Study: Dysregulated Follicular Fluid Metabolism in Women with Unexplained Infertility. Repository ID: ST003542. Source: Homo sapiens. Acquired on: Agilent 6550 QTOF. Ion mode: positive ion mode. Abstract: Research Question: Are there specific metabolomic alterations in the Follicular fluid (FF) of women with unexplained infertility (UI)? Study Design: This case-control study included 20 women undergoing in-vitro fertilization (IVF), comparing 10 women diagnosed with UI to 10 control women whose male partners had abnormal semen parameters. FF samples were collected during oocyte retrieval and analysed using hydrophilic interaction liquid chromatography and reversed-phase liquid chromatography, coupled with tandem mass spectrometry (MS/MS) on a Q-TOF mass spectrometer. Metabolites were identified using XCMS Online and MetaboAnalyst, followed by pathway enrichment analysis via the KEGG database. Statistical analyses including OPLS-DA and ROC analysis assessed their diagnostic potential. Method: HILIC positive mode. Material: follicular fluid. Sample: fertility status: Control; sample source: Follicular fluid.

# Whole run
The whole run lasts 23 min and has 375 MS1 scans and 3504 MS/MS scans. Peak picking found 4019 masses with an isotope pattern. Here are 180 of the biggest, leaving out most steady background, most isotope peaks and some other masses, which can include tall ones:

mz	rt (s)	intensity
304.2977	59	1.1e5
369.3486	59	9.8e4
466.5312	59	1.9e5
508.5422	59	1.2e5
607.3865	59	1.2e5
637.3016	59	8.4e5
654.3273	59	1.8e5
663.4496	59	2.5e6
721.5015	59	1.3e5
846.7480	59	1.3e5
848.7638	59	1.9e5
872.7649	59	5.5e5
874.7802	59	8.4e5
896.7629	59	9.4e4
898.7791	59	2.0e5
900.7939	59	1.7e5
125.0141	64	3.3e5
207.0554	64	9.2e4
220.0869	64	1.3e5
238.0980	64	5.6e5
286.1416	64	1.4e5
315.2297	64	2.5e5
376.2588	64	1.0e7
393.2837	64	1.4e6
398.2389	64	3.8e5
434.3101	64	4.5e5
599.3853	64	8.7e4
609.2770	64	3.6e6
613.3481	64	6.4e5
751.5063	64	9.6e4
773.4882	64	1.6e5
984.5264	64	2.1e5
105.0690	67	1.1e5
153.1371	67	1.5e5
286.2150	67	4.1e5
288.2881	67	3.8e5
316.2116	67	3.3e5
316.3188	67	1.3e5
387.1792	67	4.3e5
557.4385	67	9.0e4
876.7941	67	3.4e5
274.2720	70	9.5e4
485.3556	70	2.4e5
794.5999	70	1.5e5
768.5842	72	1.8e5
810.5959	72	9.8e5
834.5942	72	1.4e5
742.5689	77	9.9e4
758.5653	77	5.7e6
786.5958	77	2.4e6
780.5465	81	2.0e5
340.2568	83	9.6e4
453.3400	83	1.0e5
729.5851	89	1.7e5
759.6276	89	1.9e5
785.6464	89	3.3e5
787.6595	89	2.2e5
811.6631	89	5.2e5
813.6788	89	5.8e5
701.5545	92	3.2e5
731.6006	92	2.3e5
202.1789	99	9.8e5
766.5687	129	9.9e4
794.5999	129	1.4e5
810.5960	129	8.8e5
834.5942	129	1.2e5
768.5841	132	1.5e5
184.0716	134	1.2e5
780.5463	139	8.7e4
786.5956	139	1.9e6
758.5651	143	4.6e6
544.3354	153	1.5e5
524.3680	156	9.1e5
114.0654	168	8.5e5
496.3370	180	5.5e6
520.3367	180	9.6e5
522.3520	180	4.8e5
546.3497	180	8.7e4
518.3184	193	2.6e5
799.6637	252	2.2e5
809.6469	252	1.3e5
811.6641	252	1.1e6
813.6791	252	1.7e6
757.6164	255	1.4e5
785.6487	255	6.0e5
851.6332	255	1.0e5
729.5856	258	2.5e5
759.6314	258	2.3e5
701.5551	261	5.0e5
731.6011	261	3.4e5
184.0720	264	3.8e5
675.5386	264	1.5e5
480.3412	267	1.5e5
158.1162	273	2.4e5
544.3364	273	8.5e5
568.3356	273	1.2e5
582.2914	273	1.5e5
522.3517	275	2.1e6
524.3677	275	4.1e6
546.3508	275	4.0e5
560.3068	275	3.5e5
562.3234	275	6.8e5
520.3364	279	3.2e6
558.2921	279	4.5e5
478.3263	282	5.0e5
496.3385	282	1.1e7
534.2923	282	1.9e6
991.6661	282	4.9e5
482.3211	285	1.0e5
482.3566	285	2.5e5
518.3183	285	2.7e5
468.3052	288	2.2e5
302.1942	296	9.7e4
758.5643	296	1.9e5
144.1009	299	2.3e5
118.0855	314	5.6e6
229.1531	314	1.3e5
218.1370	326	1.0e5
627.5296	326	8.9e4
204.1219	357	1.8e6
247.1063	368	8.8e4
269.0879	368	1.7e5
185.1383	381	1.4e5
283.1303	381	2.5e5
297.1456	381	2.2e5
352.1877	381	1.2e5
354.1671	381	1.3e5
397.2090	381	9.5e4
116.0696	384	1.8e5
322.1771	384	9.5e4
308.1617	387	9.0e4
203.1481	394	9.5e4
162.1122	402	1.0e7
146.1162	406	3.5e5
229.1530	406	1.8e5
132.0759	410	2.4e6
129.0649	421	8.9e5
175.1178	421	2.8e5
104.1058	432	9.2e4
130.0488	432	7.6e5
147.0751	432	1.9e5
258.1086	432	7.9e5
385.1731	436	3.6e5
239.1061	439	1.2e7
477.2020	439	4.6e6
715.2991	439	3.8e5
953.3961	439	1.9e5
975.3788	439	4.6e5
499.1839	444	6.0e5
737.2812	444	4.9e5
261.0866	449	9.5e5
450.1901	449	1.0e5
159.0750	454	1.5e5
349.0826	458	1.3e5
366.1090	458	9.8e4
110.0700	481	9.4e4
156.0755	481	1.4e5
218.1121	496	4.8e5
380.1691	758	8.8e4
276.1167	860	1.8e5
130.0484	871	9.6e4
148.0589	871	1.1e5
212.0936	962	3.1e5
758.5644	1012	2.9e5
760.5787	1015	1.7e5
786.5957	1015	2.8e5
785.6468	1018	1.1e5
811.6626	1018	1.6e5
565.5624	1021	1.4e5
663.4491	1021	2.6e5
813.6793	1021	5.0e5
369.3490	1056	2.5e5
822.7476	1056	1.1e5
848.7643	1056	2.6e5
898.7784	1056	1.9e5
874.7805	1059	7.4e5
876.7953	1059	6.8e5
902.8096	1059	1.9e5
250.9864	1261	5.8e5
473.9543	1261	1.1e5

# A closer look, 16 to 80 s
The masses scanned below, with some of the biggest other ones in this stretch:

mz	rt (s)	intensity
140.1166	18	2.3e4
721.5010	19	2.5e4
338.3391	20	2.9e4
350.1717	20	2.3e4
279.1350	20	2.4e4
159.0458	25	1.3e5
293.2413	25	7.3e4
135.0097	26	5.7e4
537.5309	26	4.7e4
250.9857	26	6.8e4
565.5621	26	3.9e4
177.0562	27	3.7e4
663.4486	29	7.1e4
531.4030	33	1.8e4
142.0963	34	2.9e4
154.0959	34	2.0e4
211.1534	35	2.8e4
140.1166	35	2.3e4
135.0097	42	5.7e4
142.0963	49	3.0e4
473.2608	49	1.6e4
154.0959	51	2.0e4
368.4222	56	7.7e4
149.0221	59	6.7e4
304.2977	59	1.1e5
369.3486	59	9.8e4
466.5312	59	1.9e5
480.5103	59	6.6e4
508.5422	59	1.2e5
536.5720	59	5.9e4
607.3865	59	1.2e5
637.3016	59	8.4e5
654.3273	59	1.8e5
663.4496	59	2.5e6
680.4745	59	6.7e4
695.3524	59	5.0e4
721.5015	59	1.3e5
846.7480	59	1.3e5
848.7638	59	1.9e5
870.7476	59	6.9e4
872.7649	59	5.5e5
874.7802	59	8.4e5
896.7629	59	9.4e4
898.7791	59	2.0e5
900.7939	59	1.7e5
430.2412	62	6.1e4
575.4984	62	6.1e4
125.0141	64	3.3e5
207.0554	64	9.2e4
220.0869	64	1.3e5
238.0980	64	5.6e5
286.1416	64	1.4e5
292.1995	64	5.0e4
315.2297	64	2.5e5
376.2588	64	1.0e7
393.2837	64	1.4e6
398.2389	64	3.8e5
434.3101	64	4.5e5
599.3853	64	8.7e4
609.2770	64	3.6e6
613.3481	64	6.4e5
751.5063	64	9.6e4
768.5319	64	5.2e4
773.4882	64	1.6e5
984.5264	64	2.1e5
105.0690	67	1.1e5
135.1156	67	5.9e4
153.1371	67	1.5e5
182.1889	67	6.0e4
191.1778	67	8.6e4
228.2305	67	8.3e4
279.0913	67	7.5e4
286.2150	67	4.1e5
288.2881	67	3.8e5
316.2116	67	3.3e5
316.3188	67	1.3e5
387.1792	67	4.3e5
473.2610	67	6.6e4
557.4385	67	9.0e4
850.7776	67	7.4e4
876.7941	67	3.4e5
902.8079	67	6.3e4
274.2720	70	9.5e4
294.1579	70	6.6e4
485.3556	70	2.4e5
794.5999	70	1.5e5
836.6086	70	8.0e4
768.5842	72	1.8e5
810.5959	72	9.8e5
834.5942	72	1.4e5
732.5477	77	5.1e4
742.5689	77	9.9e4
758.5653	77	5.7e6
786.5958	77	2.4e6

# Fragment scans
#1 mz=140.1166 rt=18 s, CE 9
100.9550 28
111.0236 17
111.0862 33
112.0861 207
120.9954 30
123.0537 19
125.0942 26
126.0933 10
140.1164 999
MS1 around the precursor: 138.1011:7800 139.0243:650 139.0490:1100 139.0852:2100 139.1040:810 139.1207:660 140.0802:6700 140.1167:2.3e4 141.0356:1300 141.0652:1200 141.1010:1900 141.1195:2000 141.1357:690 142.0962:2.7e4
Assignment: Neutral losses: C2H4 to 112.0861. By mass alone: 112.0861 C5H10N3+. Ranked ion formulas (unconfirmed): C7H14N3+ 0.16. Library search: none.

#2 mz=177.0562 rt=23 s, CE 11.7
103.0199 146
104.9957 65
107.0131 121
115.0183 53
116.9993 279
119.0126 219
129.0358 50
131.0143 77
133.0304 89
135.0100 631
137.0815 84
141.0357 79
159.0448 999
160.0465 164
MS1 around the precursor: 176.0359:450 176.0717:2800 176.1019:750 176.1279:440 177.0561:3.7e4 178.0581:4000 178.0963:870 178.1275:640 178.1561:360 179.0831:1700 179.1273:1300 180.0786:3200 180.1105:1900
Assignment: Likely aluminium adduct ion: AlC5H12NO4+.

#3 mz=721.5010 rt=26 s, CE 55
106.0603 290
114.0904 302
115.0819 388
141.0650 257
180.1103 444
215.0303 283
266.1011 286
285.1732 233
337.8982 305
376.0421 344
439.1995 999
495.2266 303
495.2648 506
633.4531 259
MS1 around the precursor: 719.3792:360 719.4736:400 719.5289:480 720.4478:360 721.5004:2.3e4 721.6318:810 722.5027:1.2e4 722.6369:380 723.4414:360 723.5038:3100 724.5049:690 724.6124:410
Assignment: By mass alone: 141.0650 C6H9N2O2+, 114.0904 C6H12NO+. Formula: undetermined. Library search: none.

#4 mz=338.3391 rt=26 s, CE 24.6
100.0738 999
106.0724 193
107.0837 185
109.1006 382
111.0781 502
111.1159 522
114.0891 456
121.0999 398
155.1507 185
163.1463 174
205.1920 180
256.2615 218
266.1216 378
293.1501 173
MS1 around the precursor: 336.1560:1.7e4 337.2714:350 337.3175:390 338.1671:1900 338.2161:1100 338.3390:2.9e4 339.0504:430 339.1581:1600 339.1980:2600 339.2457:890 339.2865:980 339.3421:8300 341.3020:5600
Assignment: Composition C22H44NO+; not identified further. A better scan would help confirm this. Some main peaks are unassigned, so the spectrum may be mixed.

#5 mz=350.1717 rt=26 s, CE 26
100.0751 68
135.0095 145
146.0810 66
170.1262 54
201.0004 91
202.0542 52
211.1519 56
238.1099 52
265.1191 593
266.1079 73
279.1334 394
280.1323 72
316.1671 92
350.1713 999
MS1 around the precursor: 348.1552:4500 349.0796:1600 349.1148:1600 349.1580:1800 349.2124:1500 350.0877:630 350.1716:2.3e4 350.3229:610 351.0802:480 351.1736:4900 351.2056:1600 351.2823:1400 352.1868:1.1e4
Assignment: By mass alone: 100.0751 C5H10NO+. Formula: undetermined. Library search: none.

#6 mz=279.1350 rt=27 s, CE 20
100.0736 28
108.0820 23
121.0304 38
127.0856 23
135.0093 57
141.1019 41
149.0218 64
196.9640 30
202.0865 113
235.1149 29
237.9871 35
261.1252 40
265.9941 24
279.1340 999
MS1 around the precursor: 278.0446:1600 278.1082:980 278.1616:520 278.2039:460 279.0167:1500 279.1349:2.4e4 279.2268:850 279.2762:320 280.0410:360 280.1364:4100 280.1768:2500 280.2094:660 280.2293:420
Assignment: Neutral losses: H2O to 261.1252. By mass alone: 127.0856 C6H11N2O+. Formula: undetermined. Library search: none.

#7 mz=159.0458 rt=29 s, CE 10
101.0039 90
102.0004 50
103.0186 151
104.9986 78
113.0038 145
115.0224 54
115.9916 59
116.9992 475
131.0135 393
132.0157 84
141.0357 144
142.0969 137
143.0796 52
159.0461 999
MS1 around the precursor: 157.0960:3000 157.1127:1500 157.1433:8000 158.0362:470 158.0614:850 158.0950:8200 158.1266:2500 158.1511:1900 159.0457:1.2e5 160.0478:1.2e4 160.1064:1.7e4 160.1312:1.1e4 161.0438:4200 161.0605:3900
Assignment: Neutral losses: H2O to 141.0357, C2H4 to 131.0135, C3H6 to 116.9992, C2H6O to 113.0038. Formula: undetermined. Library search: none.

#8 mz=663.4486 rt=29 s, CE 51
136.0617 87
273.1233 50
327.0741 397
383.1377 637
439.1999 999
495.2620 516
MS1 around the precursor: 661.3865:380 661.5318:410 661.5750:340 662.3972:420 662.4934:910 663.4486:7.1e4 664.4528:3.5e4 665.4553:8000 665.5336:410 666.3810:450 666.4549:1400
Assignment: Likely Tris(2,4-di-tert-butylphenyl)phosphate, CC(C)(C)c1ccc(OP(=O)(Oc2ccc(C(C)(C)C)cc2C(C)(C)C)Oc2ccc(C(C)(C)C)cc2C(C)(C)C)c(C(C)(C)C)c1 or a close isomer (C42H63O4P, [M+H]+). Likely class: Organic phosphoric acids and derivatives.
Fragment ions:
  m/z 495.2620 C30H40O4P+ (C12H24 lost)
  m/z 439.1999 C26H32O4P+
  m/z 383.1377 C22H24O4P+
  m/z 327.0741 C18H16O4P+
  m/z 273.1233 C13H22O4P+
Possible structures for C42H63O4P [M+H]+ (probability):
  Tris(2,4-di-tert-butylphenyl)phosphate, CC(C)(C)c1ccc(OP(=O)(Oc2ccc(C(C)(C)C)cc2C(C)(C)C)Oc2ccc(C(C)(C)C)cc2C(C)(C)C)c(C(C)(C)C)c1: 0.41
  tris(3,5-ditert-butylphenyl) phosphate, CC(C)(C)c1cc(OP(=O)(Oc2cc(C(C)(C)C)cc(C(C)(C)C)c2)Oc2cc(C(C)(C)C)cc(C(C)(C)C)c2)cc(C(C)(C)C)c1: 0.03
  other: 0.56

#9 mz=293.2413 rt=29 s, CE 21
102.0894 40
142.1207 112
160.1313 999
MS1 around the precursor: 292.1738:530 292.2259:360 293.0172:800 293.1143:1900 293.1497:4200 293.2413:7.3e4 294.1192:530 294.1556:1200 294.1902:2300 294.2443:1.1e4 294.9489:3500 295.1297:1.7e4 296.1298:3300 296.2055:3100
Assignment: Tentatively Edetol, CC(O)CN(CCN(CC(C)O)CC(C)O)CC(C)O (C14H32N2O4, [M+H]+). The call may need more than this one scan.
Fragment ions:
  m/z 160.1313 C8H18NO2+ (C6H15NO2 lost)
  m/z 142.1207 C8H16NO+
Possible structures for C14H32N2O4 [M+H]+ (probability):
  Edetol, CC(O)CN(CCN(CC(C)O)CC(C)O)CC(C)O: 0.62
  other: 0.38

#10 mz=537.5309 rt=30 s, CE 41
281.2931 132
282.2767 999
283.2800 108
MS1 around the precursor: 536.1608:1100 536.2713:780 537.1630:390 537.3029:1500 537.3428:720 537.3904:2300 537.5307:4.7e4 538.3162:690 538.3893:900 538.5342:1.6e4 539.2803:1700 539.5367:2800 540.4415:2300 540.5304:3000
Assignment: [M+H]+ of C34H68N2O2; a weak lead is N-[2-(hexadecanoylamino)ethyl]hexadecanamide, CCCCCCCCCCCCCCCC(=O)NCCNC(=O)CCCCCCCCCCCCCCC or something close to it. Likely class: Fatty Acyls.
Fragment ions:
  m/z 282.2767 C18H36NO+
  m/z 281.2931 C18H37N2+

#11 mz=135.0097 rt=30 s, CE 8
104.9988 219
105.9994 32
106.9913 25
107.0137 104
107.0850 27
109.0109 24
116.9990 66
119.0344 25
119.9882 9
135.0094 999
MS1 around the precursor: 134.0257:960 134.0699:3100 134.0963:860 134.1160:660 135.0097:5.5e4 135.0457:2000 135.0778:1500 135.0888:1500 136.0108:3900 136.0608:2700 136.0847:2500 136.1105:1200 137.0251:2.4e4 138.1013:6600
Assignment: Neutral losses: H2O to 116.9990, CO to 107.0137, CH2O to 104.9988. Formula: undetermined. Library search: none.

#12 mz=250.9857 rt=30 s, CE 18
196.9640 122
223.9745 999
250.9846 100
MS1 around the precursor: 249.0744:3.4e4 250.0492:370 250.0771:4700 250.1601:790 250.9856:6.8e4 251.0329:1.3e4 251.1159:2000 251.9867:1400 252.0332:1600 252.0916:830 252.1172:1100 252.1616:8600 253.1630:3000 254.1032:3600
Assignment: Likely inorganic or metal-containing ion. A better scan would help confirm this.

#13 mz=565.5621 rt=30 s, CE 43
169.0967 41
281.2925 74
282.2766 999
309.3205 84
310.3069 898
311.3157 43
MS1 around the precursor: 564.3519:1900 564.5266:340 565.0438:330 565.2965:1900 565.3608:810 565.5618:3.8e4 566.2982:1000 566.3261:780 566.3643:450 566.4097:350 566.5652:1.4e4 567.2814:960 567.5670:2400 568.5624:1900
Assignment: Likely N-[2-(hexadecanoylamino)ethyl]octadecanamide, CCCCCCCCCCCCCCCCCC(=O)NCCNC(=O)CCCCCCCCCCCCCCC or a close isomer (C36H72N2O2, [M+H]+).
Fragment ions:
  m/z 310.3069 C20H40NO+
  m/z 282.2766 C18H36NO+
  m/z 281.2925 C18H37N2+

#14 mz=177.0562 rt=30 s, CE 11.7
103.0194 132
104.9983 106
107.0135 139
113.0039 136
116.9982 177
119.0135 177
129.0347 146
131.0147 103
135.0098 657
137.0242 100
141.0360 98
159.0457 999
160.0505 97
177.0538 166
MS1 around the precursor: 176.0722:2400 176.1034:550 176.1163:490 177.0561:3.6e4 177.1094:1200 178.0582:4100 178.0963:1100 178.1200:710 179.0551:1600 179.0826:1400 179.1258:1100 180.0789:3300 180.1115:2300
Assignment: Likely aluminium adduct ion: AlC5H12NO4+.

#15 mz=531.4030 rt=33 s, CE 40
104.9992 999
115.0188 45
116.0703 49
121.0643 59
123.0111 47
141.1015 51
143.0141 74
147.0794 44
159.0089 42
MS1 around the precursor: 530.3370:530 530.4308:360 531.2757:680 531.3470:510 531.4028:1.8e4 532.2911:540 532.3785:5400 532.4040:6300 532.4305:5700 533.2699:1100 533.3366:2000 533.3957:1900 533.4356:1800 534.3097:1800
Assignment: Tentative composition C30H59O5S+.
Fragment ions:
  m/z 159.0089 C6H7O3S+
  m/z 147.0794 C10H11O+
  m/z 143.0141 C6H7O2S+
  m/z 121.0643 C8H9O+
  m/z 104.9992 C3H5O2S+
Possible structures for C30H58O5S [M+H]+ (probability):
  Didodecyl 3,3'-sulphinylbispropionate, CCCCCCCCCCCCOC(=O)CC[S+]([O-])CCC(=O)OCCCCCCCCCCCC: 0.38
  other: 0.62

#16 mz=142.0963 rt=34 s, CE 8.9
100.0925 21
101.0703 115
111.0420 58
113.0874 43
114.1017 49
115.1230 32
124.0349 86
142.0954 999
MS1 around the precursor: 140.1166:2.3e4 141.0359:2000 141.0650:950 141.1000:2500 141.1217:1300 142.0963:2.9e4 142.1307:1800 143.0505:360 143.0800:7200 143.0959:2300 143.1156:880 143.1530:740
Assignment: Tentative composition C6H12N3O+.

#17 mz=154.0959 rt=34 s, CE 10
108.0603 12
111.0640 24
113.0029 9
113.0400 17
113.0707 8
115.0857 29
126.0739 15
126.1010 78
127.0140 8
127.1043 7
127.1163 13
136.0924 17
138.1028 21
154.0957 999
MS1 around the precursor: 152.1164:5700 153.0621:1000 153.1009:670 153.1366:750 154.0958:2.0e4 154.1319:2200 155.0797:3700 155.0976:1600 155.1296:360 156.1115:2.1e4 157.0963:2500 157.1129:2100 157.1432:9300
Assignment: Neutral losses: CO to 126.1010. By mass alone: 126.1010 C6H12N3+, 115.0857 C5H11N2O+. Formula: undetermined. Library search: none.

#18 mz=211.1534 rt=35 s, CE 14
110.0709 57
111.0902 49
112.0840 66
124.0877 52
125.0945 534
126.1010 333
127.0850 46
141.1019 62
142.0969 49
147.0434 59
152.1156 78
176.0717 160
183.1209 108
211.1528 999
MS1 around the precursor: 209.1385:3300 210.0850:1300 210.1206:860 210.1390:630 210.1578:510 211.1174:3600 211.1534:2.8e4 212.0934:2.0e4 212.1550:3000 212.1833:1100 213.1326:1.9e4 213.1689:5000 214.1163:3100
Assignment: Neutral losses: C2H4 to 183.1209. By mass alone: 126.1010 C6H12N3+, 111.0902 C6H11N2+. Ranked ion formulas (unconfirmed): C10H19N4O+ 0.18. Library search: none.

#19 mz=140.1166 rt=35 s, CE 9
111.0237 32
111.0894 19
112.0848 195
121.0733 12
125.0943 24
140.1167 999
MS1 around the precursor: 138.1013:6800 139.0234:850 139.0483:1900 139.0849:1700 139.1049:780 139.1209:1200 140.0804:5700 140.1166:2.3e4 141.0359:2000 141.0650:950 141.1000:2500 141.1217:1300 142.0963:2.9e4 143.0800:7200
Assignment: Tentative composition C7H14N3+. A better scan would help confirm this.

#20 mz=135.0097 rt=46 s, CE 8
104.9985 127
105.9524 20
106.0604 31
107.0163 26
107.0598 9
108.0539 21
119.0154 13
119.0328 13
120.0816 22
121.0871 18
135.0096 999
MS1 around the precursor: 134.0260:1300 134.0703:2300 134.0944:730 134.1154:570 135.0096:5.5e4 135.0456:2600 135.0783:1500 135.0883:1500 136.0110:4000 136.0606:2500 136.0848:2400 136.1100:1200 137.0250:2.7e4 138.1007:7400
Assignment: Neutral losses: CH2O to 104.9985. Formula: undetermined. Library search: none.

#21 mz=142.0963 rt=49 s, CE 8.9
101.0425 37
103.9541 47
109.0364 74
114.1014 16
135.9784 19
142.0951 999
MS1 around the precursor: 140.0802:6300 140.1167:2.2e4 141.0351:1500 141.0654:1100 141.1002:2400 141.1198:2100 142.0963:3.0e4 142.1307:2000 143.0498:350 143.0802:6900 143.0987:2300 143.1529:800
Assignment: Composition C6H12N3O+; not identified further. A better scan would help confirm this.

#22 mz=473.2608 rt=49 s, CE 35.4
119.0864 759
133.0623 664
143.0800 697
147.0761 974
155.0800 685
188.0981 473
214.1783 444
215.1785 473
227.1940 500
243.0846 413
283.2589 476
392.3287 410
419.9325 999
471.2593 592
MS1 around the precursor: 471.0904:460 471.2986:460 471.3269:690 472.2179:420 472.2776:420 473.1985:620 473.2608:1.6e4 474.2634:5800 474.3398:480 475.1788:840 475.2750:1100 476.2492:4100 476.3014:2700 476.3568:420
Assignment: By mass alone: 155.0800 C7H11N2O2+, 143.0800 C6H11N2O2+. Formula: undetermined. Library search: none.

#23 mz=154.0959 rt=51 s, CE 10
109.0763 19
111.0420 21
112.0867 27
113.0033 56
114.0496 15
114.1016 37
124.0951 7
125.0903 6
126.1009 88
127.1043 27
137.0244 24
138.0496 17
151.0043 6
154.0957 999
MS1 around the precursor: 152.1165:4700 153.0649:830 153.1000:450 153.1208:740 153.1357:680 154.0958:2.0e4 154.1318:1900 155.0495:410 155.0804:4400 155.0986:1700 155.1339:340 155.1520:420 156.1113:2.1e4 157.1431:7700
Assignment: Neutral losses: CO to 126.1009, C2H2O to 112.0867. By mass alone: 126.1009 C6H12N3+, 114.1016 C5H12N3+. Formula: undetermined. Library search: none.

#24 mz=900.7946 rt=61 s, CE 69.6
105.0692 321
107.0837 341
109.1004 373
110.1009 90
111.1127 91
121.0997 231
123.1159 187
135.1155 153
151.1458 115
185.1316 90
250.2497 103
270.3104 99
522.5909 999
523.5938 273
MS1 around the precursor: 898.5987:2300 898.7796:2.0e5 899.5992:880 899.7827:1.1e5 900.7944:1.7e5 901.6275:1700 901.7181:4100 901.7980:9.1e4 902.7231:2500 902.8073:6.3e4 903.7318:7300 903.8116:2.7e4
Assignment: Composition C57H106NO6+; not identified further. Likely class: Glycerolipids.
Fragment ions:
  m/z 522.5909 C36H76N+
  m/z 250.2497 C17H32N+
  m/z 185.1316 C14H17+
  m/z 151.1458 C11H19+
  m/z 135.1155 C10H15+
  m/z 123.1159 C9H15+
  m/z 121.0997 C9H13+
  m/z 109.1004 C8H13+
  m/z 107.0837 C8H11+
  m/z 105.0692 C8H9+

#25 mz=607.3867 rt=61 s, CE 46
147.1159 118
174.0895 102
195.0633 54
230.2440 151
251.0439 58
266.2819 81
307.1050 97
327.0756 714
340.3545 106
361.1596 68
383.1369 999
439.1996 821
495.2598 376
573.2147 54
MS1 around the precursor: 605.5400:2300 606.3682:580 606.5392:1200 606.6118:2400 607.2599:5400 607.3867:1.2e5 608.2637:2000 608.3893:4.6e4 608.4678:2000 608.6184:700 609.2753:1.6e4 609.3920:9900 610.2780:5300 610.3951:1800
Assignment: C38H56O4P+; most likely C38H55O4P as [M+H]+. No structure assigned. Likely class: Organic phosphoric acids and derivatives.
Fragment ions:
  m/z 495.2598 C30H40O4P+ (C8H16 lost)
  m/z 439.1996 C26H32O4P+ (C12H24 lost)
  m/z 383.1369 C22H24O4P+
  m/z 327.0756 C18H16O4P+
  m/z 251.0439 C12H12O4P+
  m/z 147.1159 C11H15+
Possible structures for C38H55O4P [M+H]+ (probability):
  CC(C)(C)c1ccc(OP(=O)(Oc2ccc(C(C)(C)C)cc2C(C)(C)C)Oc2ccc(C(C)(C)C)cc2C(C)(C)C)cc1 (in silico): 0.16
  (2-tert-butylphenyl) bis(2,4-ditert-butylphenyl) phosphate, CC(C)(C)c1ccc(OP(=O)(Oc2ccccc2C(C)(C)C)Oc2ccc(C(C)(C)C)cc2C(C)(C)C)c(C(C)(C)C)c1: 0.05
  other: 0.79

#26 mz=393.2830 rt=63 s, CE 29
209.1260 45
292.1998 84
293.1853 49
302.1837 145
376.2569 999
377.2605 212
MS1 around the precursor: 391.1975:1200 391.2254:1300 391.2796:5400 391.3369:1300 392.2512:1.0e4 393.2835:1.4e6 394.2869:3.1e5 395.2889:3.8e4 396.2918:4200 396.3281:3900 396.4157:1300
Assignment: [M+NH4]+ of C21H33N3O3; a weak lead is CC(C)(C)C(=O)Nc1cc(NC(=O)C(C)(C)C)cc(NC(=O)C(C)(C)C)c1 or something close to it. Likely class: Benzene and substituted derivatives.
Fragment ions:
  m/z 376.2569 C21H34N3O3+ (NH3 lost)
  m/z 292.1998 C16H26N3O2+ (C5H11NO lost)
  m/z 209.1260 C11H17N2O2+ (C10H20N2O lost)
Possible structures for C21H33N3O3 [M+NH4]+ (probability):
  CC(C)(C)C(=O)Nc1cc(NC(=O)C(C)(C)C)cc(NC(=O)C(C)(C)C)c1: 0.39
  N-[3,5-bis(2-methylbutanoylamino)phenyl]-2-methylbutanamide, CCC(C)C(=O)Nc1cc(NC(=O)C(C)CC)cc(NC(=O)C(C)CC)c1: 0.05
  other: 0.56

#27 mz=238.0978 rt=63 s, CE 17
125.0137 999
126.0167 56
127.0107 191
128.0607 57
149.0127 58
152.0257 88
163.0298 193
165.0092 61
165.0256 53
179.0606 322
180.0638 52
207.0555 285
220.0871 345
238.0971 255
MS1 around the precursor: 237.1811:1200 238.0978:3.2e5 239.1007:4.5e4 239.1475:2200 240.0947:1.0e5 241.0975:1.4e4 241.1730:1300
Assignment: Composition C13H17ClNO+; not identified further. Likely class: Benzene and substituted derivatives.
Fragment ions:
  m/z 238.0971 precursor
  m/z 220.0871 C13H15ClN+ (H2O lost)
  m/z 207.0555 C12H12ClO+ (CH5N lost)
  m/z 179.0606 C11H12Cl+ (C2H5NO lost)
  m/z 165.0092 C9H6ClO+ (C4H11N lost)
  m/z 163.0298 C10H8Cl+ (C3H9NO lost)
  m/z 152.0257 C8H7ClN+ (C5H10O lost)
  m/z 125.0137 C7H6Cl+ (C6H11NO lost)

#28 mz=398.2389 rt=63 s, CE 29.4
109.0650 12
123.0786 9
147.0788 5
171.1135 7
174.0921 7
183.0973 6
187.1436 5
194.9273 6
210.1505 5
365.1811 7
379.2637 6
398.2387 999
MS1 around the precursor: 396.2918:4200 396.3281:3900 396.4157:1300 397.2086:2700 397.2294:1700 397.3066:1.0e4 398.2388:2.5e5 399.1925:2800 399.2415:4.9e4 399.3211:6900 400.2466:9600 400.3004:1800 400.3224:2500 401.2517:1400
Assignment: Elutes with scan 26, and together they fit one molecule, C21H33N3O3, as [M+NH4]+ there and [M+Na]+ here. So this ion is probably C21H33N3NaO3+.

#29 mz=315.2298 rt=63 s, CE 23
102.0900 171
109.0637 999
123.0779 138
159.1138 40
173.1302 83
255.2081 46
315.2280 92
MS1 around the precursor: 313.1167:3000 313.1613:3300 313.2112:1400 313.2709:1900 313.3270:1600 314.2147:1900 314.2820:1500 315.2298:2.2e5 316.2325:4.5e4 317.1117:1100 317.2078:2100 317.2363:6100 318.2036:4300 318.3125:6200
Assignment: [M+H]+ of C21H30O2, probably progesterone, CC(=O)C1CCC2C3CCC4=CC(=O)CCC4(C)C3CCC12C. Likely class: Steroids and steroid derivatives. A better scan would help confirm this.
Fragment ions:
  m/z 315.2280 precursor
  m/z 255.2081 C19H27+ (C2H4O2 lost)
  m/z 173.1302 C13H17+ (C8H14O2 lost)
  m/z 109.0637 C7H9O+
Possible structures for C21H30O2 [M+H]+ (probability):
  progesterone, CC(=O)C1CCC2C3CCC4=CC(=O)CCC4(C)C3CCC12C: 0.77
  other: 0.23

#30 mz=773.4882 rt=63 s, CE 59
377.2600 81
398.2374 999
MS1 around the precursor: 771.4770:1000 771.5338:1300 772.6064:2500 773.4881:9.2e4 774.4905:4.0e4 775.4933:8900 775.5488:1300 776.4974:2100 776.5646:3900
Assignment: Appears at about the same time as scan 26, and the two masses fit one molecule, C21H33N3O3, as [M+NH4]+ there and [2M+Na]+ here. Tentatively CC(C)(C)C(=O)Nc1cc(NC(=O)C(C)(C)C)cc(NC(=O)C(C)(C)C)c1 (C21H33N3O3, [2M+Na]+). Likely class: Benzene and substituted derivatives. This ion alone may not settle the call.

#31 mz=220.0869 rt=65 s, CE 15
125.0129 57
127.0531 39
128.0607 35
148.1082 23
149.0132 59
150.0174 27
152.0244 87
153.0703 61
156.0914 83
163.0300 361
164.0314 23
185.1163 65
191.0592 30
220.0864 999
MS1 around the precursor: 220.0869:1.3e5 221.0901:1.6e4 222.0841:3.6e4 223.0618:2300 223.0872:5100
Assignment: Appears at about the same time as scan 27, whose fragments include this mass, so it may be a piece formed before the scan. Going by this scan only: [M+H-H2O]+ of C13H16ClNO, probably Ketamine, CNC1(c2ccccc2Cl)CCCCC1=O. Likely class: Benzene and substituted derivatives. This ion alone may not settle the call.
Fragment ions:
  m/z 220.0864 precursor
  m/z 163.0300 C10H8Cl+ (C3H7N lost)
  m/z 156.0914 C12H12+•
  m/z 152.0244 C8H7ClN+ (C5H8 lost)
  m/z 149.0132 C9H6Cl+ (C4H9N lost)
  m/z 127.0531 C10H7+ (C3H8ClN lost)

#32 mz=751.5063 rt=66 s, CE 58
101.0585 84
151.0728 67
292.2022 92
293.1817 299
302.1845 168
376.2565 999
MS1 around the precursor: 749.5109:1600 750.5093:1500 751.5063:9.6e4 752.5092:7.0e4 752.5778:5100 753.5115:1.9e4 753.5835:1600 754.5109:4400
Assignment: Comes out with scan 26, and the two masses fit one molecule, C21H33N3O3, as [M+NH4]+ there and [2M+H]+ here. So this ion is probably C42H67N6O6+.
Fragment ions:
  m/z 376.2565 C21H34N3O3+
  m/z 101.0585 C5H9O2+

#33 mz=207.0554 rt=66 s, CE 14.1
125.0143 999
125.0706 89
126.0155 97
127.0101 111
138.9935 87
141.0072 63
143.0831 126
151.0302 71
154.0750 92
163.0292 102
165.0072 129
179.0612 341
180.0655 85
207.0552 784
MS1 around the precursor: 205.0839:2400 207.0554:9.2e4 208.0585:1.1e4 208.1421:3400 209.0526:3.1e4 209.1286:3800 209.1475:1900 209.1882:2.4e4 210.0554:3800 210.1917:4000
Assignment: Elutes with scan 27, which has this ion among its fragments, so it may be a piece formed before the scan. Going by this scan only: Composition C12H12ClO+; not identified further. Possibly formed in the source.
Fragment ions:
  m/z 207.0552 precursor
  m/z 179.0612 C11H12Cl+ (CO lost)
  m/z 163.0292 C10H8Cl+ (C2H4O lost)
  m/z 151.0302 C9H8Cl+ (C3H4O lost)
  m/z 138.9935 C7H4ClO+ (C5H8 lost)
  m/z 125.0143 C7H6Cl+ (C5H6O lost)

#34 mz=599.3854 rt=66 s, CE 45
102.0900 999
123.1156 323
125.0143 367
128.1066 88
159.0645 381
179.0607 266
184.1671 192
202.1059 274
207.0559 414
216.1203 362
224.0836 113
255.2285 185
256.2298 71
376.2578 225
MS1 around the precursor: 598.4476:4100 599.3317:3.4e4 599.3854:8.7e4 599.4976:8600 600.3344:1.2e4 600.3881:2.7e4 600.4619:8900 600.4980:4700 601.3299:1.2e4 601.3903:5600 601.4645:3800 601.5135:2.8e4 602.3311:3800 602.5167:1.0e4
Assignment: By mass alone: 123.1156 C9H15+, 102.0900 C5H12NO+. Formula: undetermined. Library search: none.

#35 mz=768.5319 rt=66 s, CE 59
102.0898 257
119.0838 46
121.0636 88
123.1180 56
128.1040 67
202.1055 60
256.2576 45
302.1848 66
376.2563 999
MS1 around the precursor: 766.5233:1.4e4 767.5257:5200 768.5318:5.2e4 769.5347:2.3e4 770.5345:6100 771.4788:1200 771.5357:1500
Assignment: Elutes with scan 26, and the two masses fit one molecule, C21H33N3O3, as [M+NH4]+ there and [2M+NH4]+ here. Tentatively CC(C)(C)C(=O)Nc1cc(NC(=O)C(C)(C)C)cc(NC(=O)C(C)(C)C)c1 (C21H33N3O3, [2M+NH4]+). Likely class: Benzene and substituted derivatives. This ion alone may not settle the call.
Fragment ions:
  m/z 376.2563 C21H34N3O3+
  m/z 202.1055 C9H16NO4+
  m/z 121.0636 C8H9O+
  m/z 119.0838 C9H11+
  m/z 102.0898 C5H12NO+

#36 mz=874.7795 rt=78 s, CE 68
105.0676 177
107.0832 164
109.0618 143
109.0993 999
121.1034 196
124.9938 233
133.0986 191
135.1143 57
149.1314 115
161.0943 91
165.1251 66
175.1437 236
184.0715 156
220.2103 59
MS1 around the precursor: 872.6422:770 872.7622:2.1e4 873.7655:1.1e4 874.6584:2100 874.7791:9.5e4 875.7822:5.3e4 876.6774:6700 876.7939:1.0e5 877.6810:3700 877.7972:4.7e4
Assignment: Composition C55H104NO6+; not identified further. Likely class: Glycerolipids. A better scan would help confirm this.
Fragment ions:
  m/z 165.1251 C11H17O+
  m/z 161.0943 C11H13O+
  m/z 149.1314 C11H17+
  m/z 109.0993 C8H13+

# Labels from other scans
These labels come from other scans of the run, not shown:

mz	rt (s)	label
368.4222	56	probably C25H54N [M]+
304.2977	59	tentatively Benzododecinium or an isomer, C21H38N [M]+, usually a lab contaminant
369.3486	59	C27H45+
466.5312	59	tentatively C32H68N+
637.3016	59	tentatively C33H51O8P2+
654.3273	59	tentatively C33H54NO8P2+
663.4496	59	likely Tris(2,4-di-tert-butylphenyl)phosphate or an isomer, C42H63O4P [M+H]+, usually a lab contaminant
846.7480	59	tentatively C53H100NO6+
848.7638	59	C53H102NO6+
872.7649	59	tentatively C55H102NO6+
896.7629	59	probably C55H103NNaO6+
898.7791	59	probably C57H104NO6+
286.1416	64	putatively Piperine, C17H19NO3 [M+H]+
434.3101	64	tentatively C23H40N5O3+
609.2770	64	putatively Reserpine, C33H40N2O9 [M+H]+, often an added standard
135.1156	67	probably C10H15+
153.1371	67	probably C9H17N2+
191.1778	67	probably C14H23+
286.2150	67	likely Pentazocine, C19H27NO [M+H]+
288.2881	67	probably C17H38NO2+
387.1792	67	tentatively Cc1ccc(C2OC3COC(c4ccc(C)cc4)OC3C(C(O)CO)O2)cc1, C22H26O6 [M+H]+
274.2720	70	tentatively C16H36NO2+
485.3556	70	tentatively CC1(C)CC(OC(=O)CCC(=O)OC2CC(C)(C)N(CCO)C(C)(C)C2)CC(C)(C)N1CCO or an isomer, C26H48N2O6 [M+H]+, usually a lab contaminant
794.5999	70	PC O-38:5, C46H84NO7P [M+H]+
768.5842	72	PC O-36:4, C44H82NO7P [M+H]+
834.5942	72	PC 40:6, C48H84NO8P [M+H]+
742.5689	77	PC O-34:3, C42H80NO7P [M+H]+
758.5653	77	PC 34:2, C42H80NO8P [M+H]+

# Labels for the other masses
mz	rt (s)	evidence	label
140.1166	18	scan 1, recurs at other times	unknown (perhaps background, or a peak's tail)
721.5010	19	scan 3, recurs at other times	unknown (perhaps background, or a peak's tail)
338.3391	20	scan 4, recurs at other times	probably C22H44NO+ (the spectrum may be mixed) (perhaps background, or a peak's tail)
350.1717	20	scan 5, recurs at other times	unknown (perhaps background, or a peak's tail)
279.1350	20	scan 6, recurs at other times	unknown (perhaps background, or a peak's tail)
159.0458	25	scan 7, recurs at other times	unknown (perhaps background, or a peak's tail)
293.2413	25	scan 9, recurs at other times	tentatively Edetol, C14H32N2O4 [M+H]+, usually a lab contaminant (perhaps background, or a peak's tail)
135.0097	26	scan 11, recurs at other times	unknown (perhaps background, or a peak's tail)
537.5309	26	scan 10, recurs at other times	tentatively N-[2-(hexadecanoylamino)ethyl]hexadecanamide or an isomer, C34H68N2O2 [M+H]+, usually a lab contaminant (perhaps background, or a peak's tail)
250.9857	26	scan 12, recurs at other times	probably an inorganic or metal-containing ion (perhaps background, or a peak's tail)
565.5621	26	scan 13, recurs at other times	likely N-[2-(hexadecanoylamino)ethyl]octadecanamide or an isomer, C36H72N2O2 [M+H]+, usually a lab contaminant (perhaps background, or a peak's tail)
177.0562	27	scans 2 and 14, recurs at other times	probably an aluminium adduct ion (perhaps background, or a peak's tail)
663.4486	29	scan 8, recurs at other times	likely Tris(2,4-di-tert-butylphenyl)phosphate or an isomer, C42H63O4P [M+H]+, usually a lab contaminant (perhaps background, or a peak's tail)
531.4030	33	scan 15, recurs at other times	tentatively C30H59O5S+ (perhaps background, or a peak's tail)
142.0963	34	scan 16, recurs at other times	tentatively C6H12N3O+ (perhaps background, or a peak's tail)
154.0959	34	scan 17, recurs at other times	unknown (perhaps background, or a peak's tail)
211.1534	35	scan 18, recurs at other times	unknown (perhaps background, or a peak's tail)
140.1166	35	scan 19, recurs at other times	tentatively C7H14N3+ (perhaps background, or a peak's tail)
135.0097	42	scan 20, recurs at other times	unknown (perhaps background, or a peak's tail)
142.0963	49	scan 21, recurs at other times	probably C6H12N3O+ (perhaps background, or a peak's tail)
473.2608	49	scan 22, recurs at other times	unknown (perhaps background, or a peak's tail)
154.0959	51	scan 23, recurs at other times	unknown (perhaps background, or a peak's tail)
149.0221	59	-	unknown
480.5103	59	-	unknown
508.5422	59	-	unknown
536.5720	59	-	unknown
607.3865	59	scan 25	probably C38H55O4P [M+H]+
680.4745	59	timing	probably [M+NH4]+ of the molecule that gives 663.4496 (likely Tris(2,4-di-tert-butylphenyl)phosphate or an isomer), usually a lab contaminant
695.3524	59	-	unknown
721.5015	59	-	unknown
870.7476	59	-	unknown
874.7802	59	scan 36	probably C55H104NO6+
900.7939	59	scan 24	C57H106NO6+
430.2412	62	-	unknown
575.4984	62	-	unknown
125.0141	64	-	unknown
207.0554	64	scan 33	probably C12H12ClO+
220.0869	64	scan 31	likely Ketamine, C13H16ClNO [M+H-H2O]+
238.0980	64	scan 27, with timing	probably [M+H]+ of the molecule that gives 220.0869 (likely Ketamine)
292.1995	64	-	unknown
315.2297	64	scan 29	likely progesterone, C21H30O2 [M+H]+
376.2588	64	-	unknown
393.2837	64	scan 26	tentatively CC(C)(C)C(=O)Nc1cc(NC(=O)C(C)(C)C)cc(NC(=O)C(C)(C)C)c1 or an isomer, C21H33N3O3 [M+NH4]+, usually a lab contaminant
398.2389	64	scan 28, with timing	probably [M+Na]+ of the molecule that gives 393.2837 (C21H33N3O3), usually a lab contaminant
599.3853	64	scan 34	unknown
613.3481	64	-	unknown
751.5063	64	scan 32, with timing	probably [2M+H]+ of the molecule that gives 393.2837 (C21H33N3O3), usually a lab contaminant
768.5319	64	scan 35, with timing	probably [2M+NH4]+ of the molecule that gives 393.2837 (C21H33N3O3), usually a lab contaminant
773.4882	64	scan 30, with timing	probably [2M+Na]+ of the molecule that gives 393.2837 (C21H33N3O3), usually a lab contaminant
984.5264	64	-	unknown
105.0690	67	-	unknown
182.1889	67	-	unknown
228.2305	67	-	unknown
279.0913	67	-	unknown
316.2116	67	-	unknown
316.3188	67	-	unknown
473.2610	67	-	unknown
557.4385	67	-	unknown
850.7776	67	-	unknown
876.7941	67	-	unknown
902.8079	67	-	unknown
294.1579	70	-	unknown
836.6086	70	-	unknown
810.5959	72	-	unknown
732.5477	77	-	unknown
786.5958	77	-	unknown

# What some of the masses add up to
- At 59 s, 2 masses probably come from one molecule, likely Tris(2,4-di-tert-butylphenyl)phosphate or an isomer (C42H63O4P), usually a lab contaminant: 663.4496 [M+H]+ and 680.4745 [M+NH4]+.
- At 64 s, 2 masses probably come from one molecule, likely Ketamine (C13H16ClNO): 220.0869 [M+H-H2O]+ and 238.0980 [M+H]+.
- At 64 s, 5 masses probably come from one molecule, tentatively CC(C)(C)C(=O)Nc1cc(NC(=O)C(C)(C)C)cc(NC(=O)C(C)(C)C)c1 or an isomer (C21H33N3O3), usually a lab contaminant: 393.2837 [M+NH4]+, 398.2389 [M+Na]+, 751.5063 [2M+H]+, 773.4882 [2M+Na]+ and 768.5319 [2M+NH4]+.